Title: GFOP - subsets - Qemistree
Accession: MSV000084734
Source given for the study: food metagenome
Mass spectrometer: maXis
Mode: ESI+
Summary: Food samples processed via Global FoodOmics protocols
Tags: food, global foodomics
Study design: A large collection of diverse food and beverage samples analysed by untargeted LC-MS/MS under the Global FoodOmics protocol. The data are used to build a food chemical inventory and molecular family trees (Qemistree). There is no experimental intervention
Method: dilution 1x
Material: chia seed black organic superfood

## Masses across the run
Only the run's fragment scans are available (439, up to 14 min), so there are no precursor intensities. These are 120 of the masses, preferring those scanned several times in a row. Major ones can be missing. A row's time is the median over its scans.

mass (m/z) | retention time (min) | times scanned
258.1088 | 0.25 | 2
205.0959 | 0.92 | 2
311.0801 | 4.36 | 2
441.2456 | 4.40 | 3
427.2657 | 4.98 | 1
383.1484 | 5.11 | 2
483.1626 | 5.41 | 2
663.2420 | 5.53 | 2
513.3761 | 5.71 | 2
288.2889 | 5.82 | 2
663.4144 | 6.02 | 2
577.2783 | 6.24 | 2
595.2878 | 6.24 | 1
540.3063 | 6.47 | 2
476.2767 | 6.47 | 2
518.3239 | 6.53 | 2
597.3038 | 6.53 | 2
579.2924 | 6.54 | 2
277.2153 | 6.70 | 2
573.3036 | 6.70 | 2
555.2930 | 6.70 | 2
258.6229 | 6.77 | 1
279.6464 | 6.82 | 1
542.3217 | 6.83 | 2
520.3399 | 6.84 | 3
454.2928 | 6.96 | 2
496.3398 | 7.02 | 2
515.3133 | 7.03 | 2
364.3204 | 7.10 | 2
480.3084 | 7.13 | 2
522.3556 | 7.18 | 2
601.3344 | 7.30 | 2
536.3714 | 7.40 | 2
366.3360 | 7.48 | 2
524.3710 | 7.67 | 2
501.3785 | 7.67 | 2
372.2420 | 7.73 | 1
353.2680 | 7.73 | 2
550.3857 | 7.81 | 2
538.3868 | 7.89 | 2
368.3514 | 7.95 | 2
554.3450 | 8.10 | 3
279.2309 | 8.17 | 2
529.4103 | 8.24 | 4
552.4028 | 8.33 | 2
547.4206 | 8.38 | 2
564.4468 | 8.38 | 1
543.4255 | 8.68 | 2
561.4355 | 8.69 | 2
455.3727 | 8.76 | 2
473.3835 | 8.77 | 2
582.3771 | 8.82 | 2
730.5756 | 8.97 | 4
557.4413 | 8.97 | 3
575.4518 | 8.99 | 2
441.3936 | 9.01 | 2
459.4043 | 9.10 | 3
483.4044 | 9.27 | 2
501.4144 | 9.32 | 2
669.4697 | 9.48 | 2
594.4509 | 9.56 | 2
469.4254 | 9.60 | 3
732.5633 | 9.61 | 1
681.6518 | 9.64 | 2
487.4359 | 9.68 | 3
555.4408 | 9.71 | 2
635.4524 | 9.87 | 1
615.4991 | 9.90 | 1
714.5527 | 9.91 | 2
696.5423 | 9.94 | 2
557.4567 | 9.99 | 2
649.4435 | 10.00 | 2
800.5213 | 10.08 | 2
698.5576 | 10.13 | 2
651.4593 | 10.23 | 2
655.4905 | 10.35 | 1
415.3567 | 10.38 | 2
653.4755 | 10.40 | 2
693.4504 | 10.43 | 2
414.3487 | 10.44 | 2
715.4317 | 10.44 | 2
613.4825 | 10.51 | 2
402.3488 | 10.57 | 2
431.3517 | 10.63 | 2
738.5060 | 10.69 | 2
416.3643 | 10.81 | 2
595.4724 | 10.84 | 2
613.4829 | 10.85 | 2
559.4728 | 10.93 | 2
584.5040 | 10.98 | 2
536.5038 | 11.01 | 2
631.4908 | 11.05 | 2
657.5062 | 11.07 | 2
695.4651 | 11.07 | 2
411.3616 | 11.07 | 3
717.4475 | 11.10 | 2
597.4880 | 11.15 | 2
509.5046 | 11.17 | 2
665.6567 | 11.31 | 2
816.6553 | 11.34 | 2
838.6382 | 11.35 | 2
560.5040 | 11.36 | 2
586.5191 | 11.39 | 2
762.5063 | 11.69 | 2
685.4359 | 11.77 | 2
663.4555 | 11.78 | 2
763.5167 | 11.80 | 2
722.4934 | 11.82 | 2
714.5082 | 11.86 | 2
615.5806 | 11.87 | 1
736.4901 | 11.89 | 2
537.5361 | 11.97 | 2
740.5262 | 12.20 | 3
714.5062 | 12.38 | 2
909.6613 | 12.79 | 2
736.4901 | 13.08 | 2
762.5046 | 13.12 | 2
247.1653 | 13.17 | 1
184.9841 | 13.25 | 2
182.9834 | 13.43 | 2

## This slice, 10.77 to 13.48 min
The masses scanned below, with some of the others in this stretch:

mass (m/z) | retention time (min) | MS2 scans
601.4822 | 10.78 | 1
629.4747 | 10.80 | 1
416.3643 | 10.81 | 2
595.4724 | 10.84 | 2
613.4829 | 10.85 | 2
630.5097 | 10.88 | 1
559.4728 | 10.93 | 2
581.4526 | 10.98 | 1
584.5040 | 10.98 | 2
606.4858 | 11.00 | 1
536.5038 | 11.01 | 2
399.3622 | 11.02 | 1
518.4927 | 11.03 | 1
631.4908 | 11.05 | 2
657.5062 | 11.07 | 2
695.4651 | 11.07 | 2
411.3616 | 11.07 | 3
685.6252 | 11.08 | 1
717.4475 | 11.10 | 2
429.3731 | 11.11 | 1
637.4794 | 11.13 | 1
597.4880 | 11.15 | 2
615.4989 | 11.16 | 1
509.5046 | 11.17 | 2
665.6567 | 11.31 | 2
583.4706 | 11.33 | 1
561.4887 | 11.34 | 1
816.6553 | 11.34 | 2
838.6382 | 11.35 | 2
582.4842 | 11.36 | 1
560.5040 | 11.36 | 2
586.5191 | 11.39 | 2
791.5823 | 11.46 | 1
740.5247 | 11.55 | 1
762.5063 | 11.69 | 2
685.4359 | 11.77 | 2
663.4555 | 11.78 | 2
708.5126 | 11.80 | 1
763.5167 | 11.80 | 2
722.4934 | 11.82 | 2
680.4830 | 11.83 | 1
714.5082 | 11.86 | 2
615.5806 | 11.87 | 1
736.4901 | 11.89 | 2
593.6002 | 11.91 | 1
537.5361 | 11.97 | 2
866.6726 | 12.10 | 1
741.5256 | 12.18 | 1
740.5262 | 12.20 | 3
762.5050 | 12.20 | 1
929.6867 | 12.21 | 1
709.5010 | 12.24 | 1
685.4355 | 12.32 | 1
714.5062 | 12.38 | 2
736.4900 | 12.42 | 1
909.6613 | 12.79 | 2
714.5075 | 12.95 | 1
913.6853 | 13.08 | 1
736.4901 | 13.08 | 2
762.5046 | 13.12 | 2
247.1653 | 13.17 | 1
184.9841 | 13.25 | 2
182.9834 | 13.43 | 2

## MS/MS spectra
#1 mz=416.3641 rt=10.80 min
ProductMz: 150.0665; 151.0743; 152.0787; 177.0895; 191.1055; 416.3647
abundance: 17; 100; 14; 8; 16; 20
Formula candidates: C26H46N3O+, score 0.43.

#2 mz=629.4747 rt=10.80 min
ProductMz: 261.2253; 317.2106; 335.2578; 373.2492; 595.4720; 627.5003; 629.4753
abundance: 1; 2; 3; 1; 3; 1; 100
Composition C37H66NaO6+; not identified further. Another ion of the same compound would help confirm this.

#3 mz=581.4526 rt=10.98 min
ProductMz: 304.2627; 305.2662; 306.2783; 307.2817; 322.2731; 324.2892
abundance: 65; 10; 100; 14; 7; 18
Best ion formula, uncertain: C36H62NaO4+. Another ion of the same compound would help confirm this. Some main peaks are unassigned, so the spectrum may be mixed.

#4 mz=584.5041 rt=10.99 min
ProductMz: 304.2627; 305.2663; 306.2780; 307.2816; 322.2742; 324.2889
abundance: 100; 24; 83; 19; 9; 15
Ion C38H66NO3+, likely [M+H]+ of C38H65NO3; structure open. Estimated probability 0.84. Likely class: Fatty Acyls.
Annotated peaks: 324.2889 = C20H38NO2+ | 322.2742 = C20H36NO2+ | 306.2780 = C20H36NO+ | 304.2627 = C20H34NO+
Candidates for C38H65NO3 [M+H]+, with the chance of each: CCC=CCC=CCC=CCCCCCCCC(=O)NCCOC(=O)CCCCCCCC=CCC=CCCCCC (in silico) 11% | something else 89%

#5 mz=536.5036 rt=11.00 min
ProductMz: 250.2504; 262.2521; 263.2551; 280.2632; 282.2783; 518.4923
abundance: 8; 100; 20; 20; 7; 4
A weak lead: Cer 34:2;O2, C34H65NO3, [M+H]+. Estimated probability 0.54.
Annotated peaks: 518.4923 = C34H64NO2+ (loss of H2O) | 282.2783 = C18H36NO+ | 280.2632 = C18H34NO+ | 262.2521 = C18H32N+ | 250.2504 = C17H32N+

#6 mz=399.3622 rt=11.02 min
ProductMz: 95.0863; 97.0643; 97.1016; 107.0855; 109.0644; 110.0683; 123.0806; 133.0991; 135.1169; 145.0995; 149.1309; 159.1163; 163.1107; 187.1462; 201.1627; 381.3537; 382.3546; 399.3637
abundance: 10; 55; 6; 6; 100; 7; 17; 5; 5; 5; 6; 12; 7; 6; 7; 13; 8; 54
Formula candidates: C28H47O+, score 0.95. If C28H47O+: fragments: 201.1627 C15H21+, 187.1462 C14H19+, 163.1107 C11H15O+, 159.1163 C12H15+, 149.1309 C11H17+, 145.0995 C11H13+, 135.1169 C10H15+, 123.0806 C8H11O+, 109.0644 C7H9O+, 107.0855 C8H11+, 97.1016 C7H13+, 97.0643 C6H9O+.

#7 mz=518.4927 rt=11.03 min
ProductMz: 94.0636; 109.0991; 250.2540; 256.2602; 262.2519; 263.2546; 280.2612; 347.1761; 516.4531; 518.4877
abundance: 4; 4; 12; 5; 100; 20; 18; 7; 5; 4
Elutes with scan 5, and together they fit one molecule, C34H65NO3, as [M+H]+ there and [M+H-H2O]+ here. So this ion is probably C34H64NO2+.
Annotated peaks: 518.4877 = C34H64NO2+ (precursor) | 280.2612 = C18H34NO+ | 262.2519 = C18H32N+ | 94.0636 = C6H8N+

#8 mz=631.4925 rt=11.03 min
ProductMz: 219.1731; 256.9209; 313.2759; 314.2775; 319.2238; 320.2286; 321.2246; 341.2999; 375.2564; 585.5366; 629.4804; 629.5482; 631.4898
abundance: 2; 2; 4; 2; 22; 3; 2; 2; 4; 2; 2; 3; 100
Best ion formula, uncertain: C37H68NaO6+.
Annotated peaks: 631.4898 = C37H68NaO6+ (precursor) | 321.2246 = C16H33O6+ | 219.1731 = C15H23O+

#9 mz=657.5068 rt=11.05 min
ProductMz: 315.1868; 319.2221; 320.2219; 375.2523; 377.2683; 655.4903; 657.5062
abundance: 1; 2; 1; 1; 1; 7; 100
Composition C39H70NaO6+; not identified further.

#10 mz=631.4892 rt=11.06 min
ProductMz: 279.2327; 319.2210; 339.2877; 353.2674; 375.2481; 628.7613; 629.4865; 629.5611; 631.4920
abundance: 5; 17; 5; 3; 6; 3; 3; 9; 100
Best ion formula, uncertain: C37H68NaO6+.
Annotated peaks: 375.2481 = C21H36NaO4+ | 353.2674 = C21H37O4+ | 319.2210 = C18H32NaO3+

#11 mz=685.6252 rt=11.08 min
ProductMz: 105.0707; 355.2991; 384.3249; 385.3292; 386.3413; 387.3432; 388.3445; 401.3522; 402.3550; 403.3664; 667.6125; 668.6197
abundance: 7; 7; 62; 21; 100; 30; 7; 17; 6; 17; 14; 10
Best ion formula, uncertain: C44H81N2O3+. Estimated probability 0.59.
Annotated peaks: 667.6125 = C44H79N2O2+ (loss of H2O) | 403.3664 = C26H47N2O+ | 401.3522 = C26H45N2O+ | 386.3413 = C26H44NO+ | 384.3249 = C26H42NO+ | 355.2991 = C25H39O+
Candidates for C44H80N2O3 [M+H]+, with the chance of each: CCCCCCCCCCCCCCCCCC(=O)NCc1cccc(CNC(=O)CCCCCCCCCCC(O)CCCCCC)c1 26% | something else 74%

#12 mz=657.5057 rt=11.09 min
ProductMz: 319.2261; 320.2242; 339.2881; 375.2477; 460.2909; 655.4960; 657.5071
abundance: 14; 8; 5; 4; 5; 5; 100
Best ion formula, uncertain: C39H70NaO6+.
Annotated peaks: 657.5071 = C39H70NaO6+ (precursor) | 375.2477 = C21H36NaO4+ | 339.2881 = C21H39O3+ | 319.2261 = C20H31O3+

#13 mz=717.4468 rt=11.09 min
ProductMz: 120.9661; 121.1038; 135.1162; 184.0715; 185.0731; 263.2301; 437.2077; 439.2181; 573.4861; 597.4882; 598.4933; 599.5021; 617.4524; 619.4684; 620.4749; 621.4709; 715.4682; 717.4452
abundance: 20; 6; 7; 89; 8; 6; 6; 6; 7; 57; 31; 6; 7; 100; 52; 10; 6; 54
Neutral losses: H3PO4 to 619.4684. By mass alone: 135.1162 C10H15+.

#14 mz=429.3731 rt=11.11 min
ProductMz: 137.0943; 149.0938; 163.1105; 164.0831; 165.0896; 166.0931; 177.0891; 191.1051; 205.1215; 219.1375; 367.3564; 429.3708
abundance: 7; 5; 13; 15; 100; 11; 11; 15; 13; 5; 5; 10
Ion C29H49O2+, likely [M+H]+ of C29H48O2; structure open. Estimated probability 0.73. Likely class: Prenol lipids.
Annotated peaks: 429.3708 = C29H49O2+ (precursor) | 219.1375 = C14H19O2+ | 205.1215 = C13H17O2+ | 191.1051 = C12H15O2+ | 177.0891 = C11H13O2+ | 165.0896 = C10H13O2+ | 164.0831 = C10H12O2+• | 163.1105 = C11H15O+ | 137.0943 = C9H13O+

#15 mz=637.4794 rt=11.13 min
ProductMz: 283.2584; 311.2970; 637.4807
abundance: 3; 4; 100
Best ion formula, uncertain: C39H66NaO5+. This scan alone may not settle the call.

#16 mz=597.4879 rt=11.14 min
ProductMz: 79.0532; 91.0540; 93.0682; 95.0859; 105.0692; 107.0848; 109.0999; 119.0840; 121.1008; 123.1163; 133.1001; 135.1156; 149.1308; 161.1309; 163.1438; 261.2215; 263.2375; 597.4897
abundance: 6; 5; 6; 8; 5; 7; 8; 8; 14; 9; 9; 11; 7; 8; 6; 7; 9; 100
By mass alone: 135.1156 C10H15+, 133.1001 C10H13+, 123.1163 C9H15+, 121.1008 C9H13+, 107.0848 C8H11+, 105.0692 C8H9+, 95.0859 C7H11+, 91.0540 C7H7+, 79.0532 C6H7+. Possible markers: 91.0540 (benzyl or tropylium).

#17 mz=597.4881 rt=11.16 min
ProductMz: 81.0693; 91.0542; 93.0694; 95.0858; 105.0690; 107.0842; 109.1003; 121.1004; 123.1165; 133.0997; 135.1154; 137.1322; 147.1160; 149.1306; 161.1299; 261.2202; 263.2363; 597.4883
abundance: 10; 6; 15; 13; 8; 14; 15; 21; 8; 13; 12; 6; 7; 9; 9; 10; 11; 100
Best ion formula, uncertain: C39H65O4+.
Annotated peaks: 597.4883 = C39H65O4+ (precursor) | 263.2363 = C18H31O+ | 261.2202 = C18H29O+ | 147.1160 = C11H15+ | 137.1322 = C10H17+ | 135.1154 = C10H15+ | 133.0997 = C10H13+ | 123.1165 = C9H15+ | 121.1004 = C9H13+ | 109.1003 = C8H13+ | 107.0842 = C8H11+ | 105.0690 = C8H9+ | 95.0858 = C7H11+ | 93.0694 = C7H9+ | 91.0542 = C7H7+ | 81.0693 = C6H9+

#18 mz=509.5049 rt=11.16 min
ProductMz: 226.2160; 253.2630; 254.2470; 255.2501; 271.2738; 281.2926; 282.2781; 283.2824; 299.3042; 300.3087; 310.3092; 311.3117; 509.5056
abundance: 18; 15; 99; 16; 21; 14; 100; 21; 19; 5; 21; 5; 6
Tentatively N-[2-(tetradecanoylamino)ethyl]hexadecanamide, CCCCCCCCCCCCCCCC(=O)NCCNC(=O)CCCCCCCCCCCCC or a related isomer (C32H64N2O2, [M+H]+). Estimated probability 0.50. Likely class: Fatty Acyls.
Annotated peaks: 509.5056 = C32H65N2O2+ (precursor) | 310.3092 = C20H40NO+ (loss of C12H25NO) | 299.3042 = C18H39N2O+ | 282.2781 = C18H36NO+ | 281.2926 = C18H37N2+ | 271.2738 = C16H35N2O+ | 254.2470 = C16H32NO+ | 253.2630 = C16H33N2+ | 226.2160 = C14H28NO+

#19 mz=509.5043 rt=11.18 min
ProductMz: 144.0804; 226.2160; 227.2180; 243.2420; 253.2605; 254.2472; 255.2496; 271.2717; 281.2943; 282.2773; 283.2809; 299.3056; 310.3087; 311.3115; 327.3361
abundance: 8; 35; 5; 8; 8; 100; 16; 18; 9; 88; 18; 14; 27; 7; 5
Tentatively N-[2-(tetradecanoylamino)ethyl]hexadecanamide, CCCCCCCCCCCCCCCC(=O)NCCNC(=O)CCCCCCCCCCCCC or a related isomer (C32H64N2O2, [M+H]+). Estimated probability 0.50. Likely class: Fatty Acyls.
Annotated peaks: 327.3361 = C20H43N2O+ (loss of C12H22O) | 310.3087 = C20H40NO+ (loss of C12H25NO) | 299.3056 = C18H39N2O+ | 282.2773 = C18H36NO+ | 281.2943 = C18H37N2+ | 271.2717 = C16H35N2O+ | 254.2472 = C16H32NO+ | 243.2420 = C14H31N2O+ | 226.2160 = C14H28NO+

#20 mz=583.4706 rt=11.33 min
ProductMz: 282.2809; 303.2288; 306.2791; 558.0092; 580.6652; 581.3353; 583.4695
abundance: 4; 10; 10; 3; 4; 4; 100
Composition C36H64NaO4+; not identified further. Another ion of the same compound would help confirm this.

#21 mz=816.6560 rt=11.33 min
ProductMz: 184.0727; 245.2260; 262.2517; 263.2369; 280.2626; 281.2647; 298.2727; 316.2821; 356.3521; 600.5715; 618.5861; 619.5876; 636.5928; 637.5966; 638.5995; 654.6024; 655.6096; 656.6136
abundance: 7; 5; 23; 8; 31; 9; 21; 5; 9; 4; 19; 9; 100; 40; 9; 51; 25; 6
A weak lead: HexCer 40:1;O4, C46H89NO10, [M+H]+. Estimated probability 0.67.
Annotated peaks: 654.6024 = C40H80NO5+ (loss of C6H10O5) | 636.5928 = C40H78NO4+ (loss of C6H12O6) | 356.3521 = C22H46NO2+ | 316.2821 = C18H38NO3+ | 298.2727 = C18H36NO2+ | 280.2626 = C18H34NO+ | 263.2369 = C18H31O+ | 262.2517 = C18H32N+ | 245.2260 = C18H29+

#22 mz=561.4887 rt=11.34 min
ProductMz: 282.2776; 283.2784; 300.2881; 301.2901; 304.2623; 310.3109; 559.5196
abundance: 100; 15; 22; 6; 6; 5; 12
Best ion formula, uncertain: C36H65O4+. This scan alone may not settle the call. Some main peaks are unassigned, so the spectrum may be mixed.

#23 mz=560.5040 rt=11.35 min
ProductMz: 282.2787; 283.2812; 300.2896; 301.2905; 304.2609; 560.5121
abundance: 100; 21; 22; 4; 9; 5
Best ion formula, uncertain: C36H66NO3+. Estimated probability 0.52.
Annotated peaks: 304.2609 = C20H34NO+ | 300.2896 = C18H38NO2+ | 282.2787 = C18H36NO+
Candidates for C36H65NO3 [M+H]+, with the chance of each: CCC=CCC=CCC=CCCCCCCCC(=O)OCCNC(=O)CCCCCCCCCCCCCCC (in silico) 12% | something else 88%

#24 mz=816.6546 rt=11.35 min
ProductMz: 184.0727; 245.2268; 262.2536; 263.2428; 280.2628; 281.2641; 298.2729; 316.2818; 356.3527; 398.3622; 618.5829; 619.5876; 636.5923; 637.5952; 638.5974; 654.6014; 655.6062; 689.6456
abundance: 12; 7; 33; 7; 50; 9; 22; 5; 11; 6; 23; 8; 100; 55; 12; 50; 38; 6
A weak lead: HexCer 40:1;O4, C46H89NO10, [M+H]+. Estimated probability 0.67.
Annotated peaks: 689.6456 = C45H85O4+ (loss of CH5NO6) | 654.6014 = C40H80NO5+ (loss of C6H10O5) | 636.5923 = C40H78NO4+ (loss of C6H12O6) | 618.5829 = C40H76NO3+ (loss of C6H14O7) | 398.3622 = C24H48NO3+ | 356.3527 = C22H46NO2+ | 316.2818 = C18H38NO3+ | 298.2729 = C18H36NO2+ | 280.2628 = C18H34NO+ | 245.2268 = C18H29+

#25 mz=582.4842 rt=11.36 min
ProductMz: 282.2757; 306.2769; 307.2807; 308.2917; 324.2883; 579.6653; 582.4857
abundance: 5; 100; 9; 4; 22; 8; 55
Ion C36H65NNaO3+, likely [M+Na]+ of C36H65NO3; structure open. Another ion of the same compound would help confirm this. Estimated probability 0.82.
Annotated peaks: 582.4857 = C36H65NNaO3+ (precursor) | 324.2883 = C20H38NO2+

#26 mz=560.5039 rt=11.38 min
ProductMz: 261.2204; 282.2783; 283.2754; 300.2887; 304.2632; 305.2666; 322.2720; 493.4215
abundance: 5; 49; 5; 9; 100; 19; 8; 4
Appears at about the same time as scan 25, and together they fit one molecule, C36H65NO3, as [M+Na]+ there and [M+H]+ here. The ion is then C36H66NO3+.
Annotated peaks: 322.2720 = C20H36NO2+ | 304.2632 = C20H34NO+ | 300.2887 = C18H38NO2+ | 282.2783 = C18H36NO+ | 261.2204 = C18H29O+
Candidates for C36H65NO3 [M+H]+, with the chance of each: CCC=CCC=CCC=CCCCCCCCC(=O)NCCOC(=O)CCCCCCCCCCCCCCC (in silico) 14% | CCC=CCC=CCC=CCCCCCCCC(=O)OCCNC(=O)CCCCCCCCCCCCCCC (in silico) 7% | something else 79%

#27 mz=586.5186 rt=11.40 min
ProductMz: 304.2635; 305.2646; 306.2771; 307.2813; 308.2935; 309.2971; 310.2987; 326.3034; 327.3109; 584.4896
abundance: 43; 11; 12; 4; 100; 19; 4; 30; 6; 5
Ion C38H68NO3+, likely [M+H]+ of C38H67NO3; structure open. Estimated probability 0.75.
Annotated peaks: 326.3034 = C20H40NO2+ | 308.2935 = C20H38NO+ | 306.2771 = C20H36NO+ | 304.2635 = C20H34NO+
Candidates for C38H67NO3 [M+H]+, with the chance of each: CCC=CCC=CCC=CCCCCCCCC(=O)OCCNC(=O)CCCCCCCC=CCCCCCCCC (in silico) 15% | CCCCCC=CCC=CCCCCCCCC(=O)N(CCO)C(=O)CCCCCCCC=CCC=CCCCCC 9% | something else 76%

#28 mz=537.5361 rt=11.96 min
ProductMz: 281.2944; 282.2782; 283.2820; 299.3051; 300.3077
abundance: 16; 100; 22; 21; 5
Tentatively N-[2-(hexadecanoylamino)ethyl]hexadecanamide, CCCCCCCCCCCCCCCC(=O)NCCNC(=O)CCCCCCCCCCCCCCC or a related isomer (C34H68N2O2, [M+H]+). Estimated probability 0.68. Likely class: Fatty Acyls.
Annotated peaks: 299.3051 = C18H39N2O+ | 282.2782 = C18H36NO+ | 281.2944 = C18H37N2+

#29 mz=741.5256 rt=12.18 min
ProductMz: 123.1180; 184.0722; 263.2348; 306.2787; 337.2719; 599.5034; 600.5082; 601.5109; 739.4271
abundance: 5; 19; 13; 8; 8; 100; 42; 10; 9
Best ion formula, uncertain: C41H75NO8P+. What was isolated is the M+1 isotope of that ion. Estimated probability 0.71.

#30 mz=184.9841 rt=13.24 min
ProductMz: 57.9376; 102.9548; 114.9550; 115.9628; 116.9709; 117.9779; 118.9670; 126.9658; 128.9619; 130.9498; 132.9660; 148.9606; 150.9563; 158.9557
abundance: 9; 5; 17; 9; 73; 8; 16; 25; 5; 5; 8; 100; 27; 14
Reads as inorganic or metal-containing ion. Estimated probability 0.80.

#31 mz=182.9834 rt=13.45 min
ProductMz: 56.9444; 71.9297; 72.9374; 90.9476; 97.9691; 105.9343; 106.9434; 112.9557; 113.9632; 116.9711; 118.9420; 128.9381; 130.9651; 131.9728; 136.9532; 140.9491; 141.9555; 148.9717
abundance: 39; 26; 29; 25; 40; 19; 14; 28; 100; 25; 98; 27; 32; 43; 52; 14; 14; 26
Reads as inorganic or metal-containing ion. Estimated probability 0.80.

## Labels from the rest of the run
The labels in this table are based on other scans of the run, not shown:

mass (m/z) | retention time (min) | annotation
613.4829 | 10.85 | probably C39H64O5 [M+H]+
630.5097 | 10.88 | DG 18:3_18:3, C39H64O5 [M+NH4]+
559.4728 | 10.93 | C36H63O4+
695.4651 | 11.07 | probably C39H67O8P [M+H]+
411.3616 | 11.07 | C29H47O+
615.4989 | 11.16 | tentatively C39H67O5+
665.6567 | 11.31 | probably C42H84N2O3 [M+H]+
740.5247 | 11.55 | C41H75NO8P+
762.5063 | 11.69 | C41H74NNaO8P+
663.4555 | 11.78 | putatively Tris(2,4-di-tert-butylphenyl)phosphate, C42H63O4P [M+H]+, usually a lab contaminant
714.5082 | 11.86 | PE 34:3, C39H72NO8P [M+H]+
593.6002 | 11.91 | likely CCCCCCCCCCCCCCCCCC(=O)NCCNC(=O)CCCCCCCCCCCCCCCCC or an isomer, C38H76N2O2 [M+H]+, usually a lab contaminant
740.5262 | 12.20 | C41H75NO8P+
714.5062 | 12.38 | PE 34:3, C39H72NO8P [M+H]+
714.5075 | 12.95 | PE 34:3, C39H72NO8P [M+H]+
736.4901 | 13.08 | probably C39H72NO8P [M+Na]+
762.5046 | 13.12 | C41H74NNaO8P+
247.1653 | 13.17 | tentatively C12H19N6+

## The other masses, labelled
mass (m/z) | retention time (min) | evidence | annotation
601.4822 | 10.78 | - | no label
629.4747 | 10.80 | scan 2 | probably C37H66NaO6+
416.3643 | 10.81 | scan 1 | no label
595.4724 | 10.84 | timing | probably [M+H-H2O]+ of the molecule that gives 613.4829 (C39H64O5)
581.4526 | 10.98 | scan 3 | tentatively C36H62NaO4+ (the spectrum may be mixed)
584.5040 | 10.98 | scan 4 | probably C38H65NO3 [M+H]+
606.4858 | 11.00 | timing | probably [M+Na]+ of the molecule that gives 584.5040 (C38H65NO3)
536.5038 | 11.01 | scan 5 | tentatively Cer 34:2;O2, C34H65NO3 [M+H]+
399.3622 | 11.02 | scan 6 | no label
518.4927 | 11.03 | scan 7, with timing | probably [M+H-H2O]+ of the molecule that gives 536.5038 (tentatively Cer 34:2;O2)
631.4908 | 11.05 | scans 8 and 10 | tentatively C37H68NaO6+
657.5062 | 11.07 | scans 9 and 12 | probably C39H70NaO6+
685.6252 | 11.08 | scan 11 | tentatively C44H81N2O3+
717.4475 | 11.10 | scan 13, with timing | probably [M+Na]+ of the molecule that gives 695.4651 (C39H67O8P)
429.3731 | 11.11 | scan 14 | probably C29H48O2 [M+H]+
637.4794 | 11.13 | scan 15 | tentatively C39H66NaO5+
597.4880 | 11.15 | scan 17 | tentatively C39H65O4+
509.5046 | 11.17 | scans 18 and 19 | tentatively N-[2-(tetradecanoylamino)ethyl]hexadecanamide or an isomer, C32H64N2O2 [M+H]+, usually a lab contaminant
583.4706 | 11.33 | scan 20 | probably C36H64NaO4+
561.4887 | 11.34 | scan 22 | tentatively C36H65O4+ (the spectrum may be mixed)
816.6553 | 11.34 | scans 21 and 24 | tentatively HexCer 40:1;O4, C46H89NO10 [M+H]+
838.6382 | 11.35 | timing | probably [M+Na]+ of the molecule that gives 816.6553 (tentatively HexCer 40:1;O4)
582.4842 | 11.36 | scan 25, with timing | probably [M+Na]+ of the molecule that gives 560.5040 (C36H65NO3)
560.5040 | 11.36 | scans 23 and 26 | probably C36H65NO3 [M+H]+
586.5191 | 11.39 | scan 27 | probably C38H67NO3 [M+H]+
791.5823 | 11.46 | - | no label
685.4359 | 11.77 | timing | probably [M+Na]+ of the molecule that gives 663.4555 (putatively Tris(2,4-di-tert-butylphenyl)phosphate), usually a lab contaminant
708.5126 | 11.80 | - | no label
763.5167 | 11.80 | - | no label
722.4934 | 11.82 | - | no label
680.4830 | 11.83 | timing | probably [M+NH4]+ of the molecule that gives 663.4555 (putatively Tris(2,4-di-tert-butylphenyl)phosphate), usually a lab contaminant
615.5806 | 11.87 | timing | probably [M+Na]+ of the molecule that gives 593.6002 (C38H76N2O2), usually a lab contaminant
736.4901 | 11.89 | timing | probably [M+Na]+ of the molecule that gives 714.5082 (PE 34:3)
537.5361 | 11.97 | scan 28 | tentatively N-[2-(hexadecanoylamino)ethyl]hexadecanamide or an isomer, C34H68N2O2 [M+H]+, usually a lab contaminant
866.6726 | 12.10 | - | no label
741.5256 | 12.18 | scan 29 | perhaps an isotope peak of C41H75NO8P+
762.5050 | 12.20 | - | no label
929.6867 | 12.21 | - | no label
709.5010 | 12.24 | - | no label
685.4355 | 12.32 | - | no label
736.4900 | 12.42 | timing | probably [M+Na]+ of the molecule that gives 714.5062 (PE 34:3)
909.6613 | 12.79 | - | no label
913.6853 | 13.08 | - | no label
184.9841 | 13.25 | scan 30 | probably an inorganic or metal-containing ion
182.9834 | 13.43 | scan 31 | probably an inorganic or metal-containing ion

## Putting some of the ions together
- At 10.85 min, 2 masses probably come from one molecule, C39H64O5: 613.4829 [M+H]+ and 595.4724 [M+H-H2O]+.
- At 10.98 min, 2 masses probably come from one molecule, C38H65NO3: 584.5040 [M+H]+ and 606.4858 [M+Na]+.
- At 11.01 min, 2 masses probably come from one molecule, tentatively Cer 34:2;O2 (C34H65NO3): 536.5038 [M+H]+ and 518.4927 [M+H-H2O]+.
- At 11.07 min, 2 masses probably come from one molecule, C39H67O8P: 695.4651 [M+H]+ and 717.4475 [M+Na]+.
- At 11.34 min, 2 masses probably come from one molecule, tentatively HexCer 40:1;O4 (C46H89NO10): 816.6553 [M+H]+ and 838.6382 [M+Na]+.
- At 11.36 min, 2 masses probably come from one molecule, C36H65NO3: 560.5040 [M+H]+ and 582.4842 [M+Na]+.
- At 11.78 min, 3 masses probably come from one molecule, putatively Tris(2,4-di-tert-butylphenyl)phosphate (C42H63O4P), usually a lab contaminant: 663.4555 [M+H]+, 685.4359 [M+Na]+ and 680.4830 [M+NH4]+.
- At 11.86 min, 2 masses probably come from one molecule, PE 34:3 (C39H72NO8P): 714.5082 [M+H]+ and 736.4901 [M+Na]+.
- At 11.91 min, 2 masses probably come from one molecule, likely CCCCCCCCCCCCCCCCCC(=O)NCCNC(=O)CCCCCCCCCCCCCCCCC or an isomer (C38H76N2O2), usually a lab contaminant: 593.6002 [M+H]+ and 615.5806 [M+Na]+.
- At 12.38 min, 2 masses probably come from one molecule, PE 34:3 (C39H72NO8P): 714.5062 [M+H]+ and 736.4900 [M+Na]+.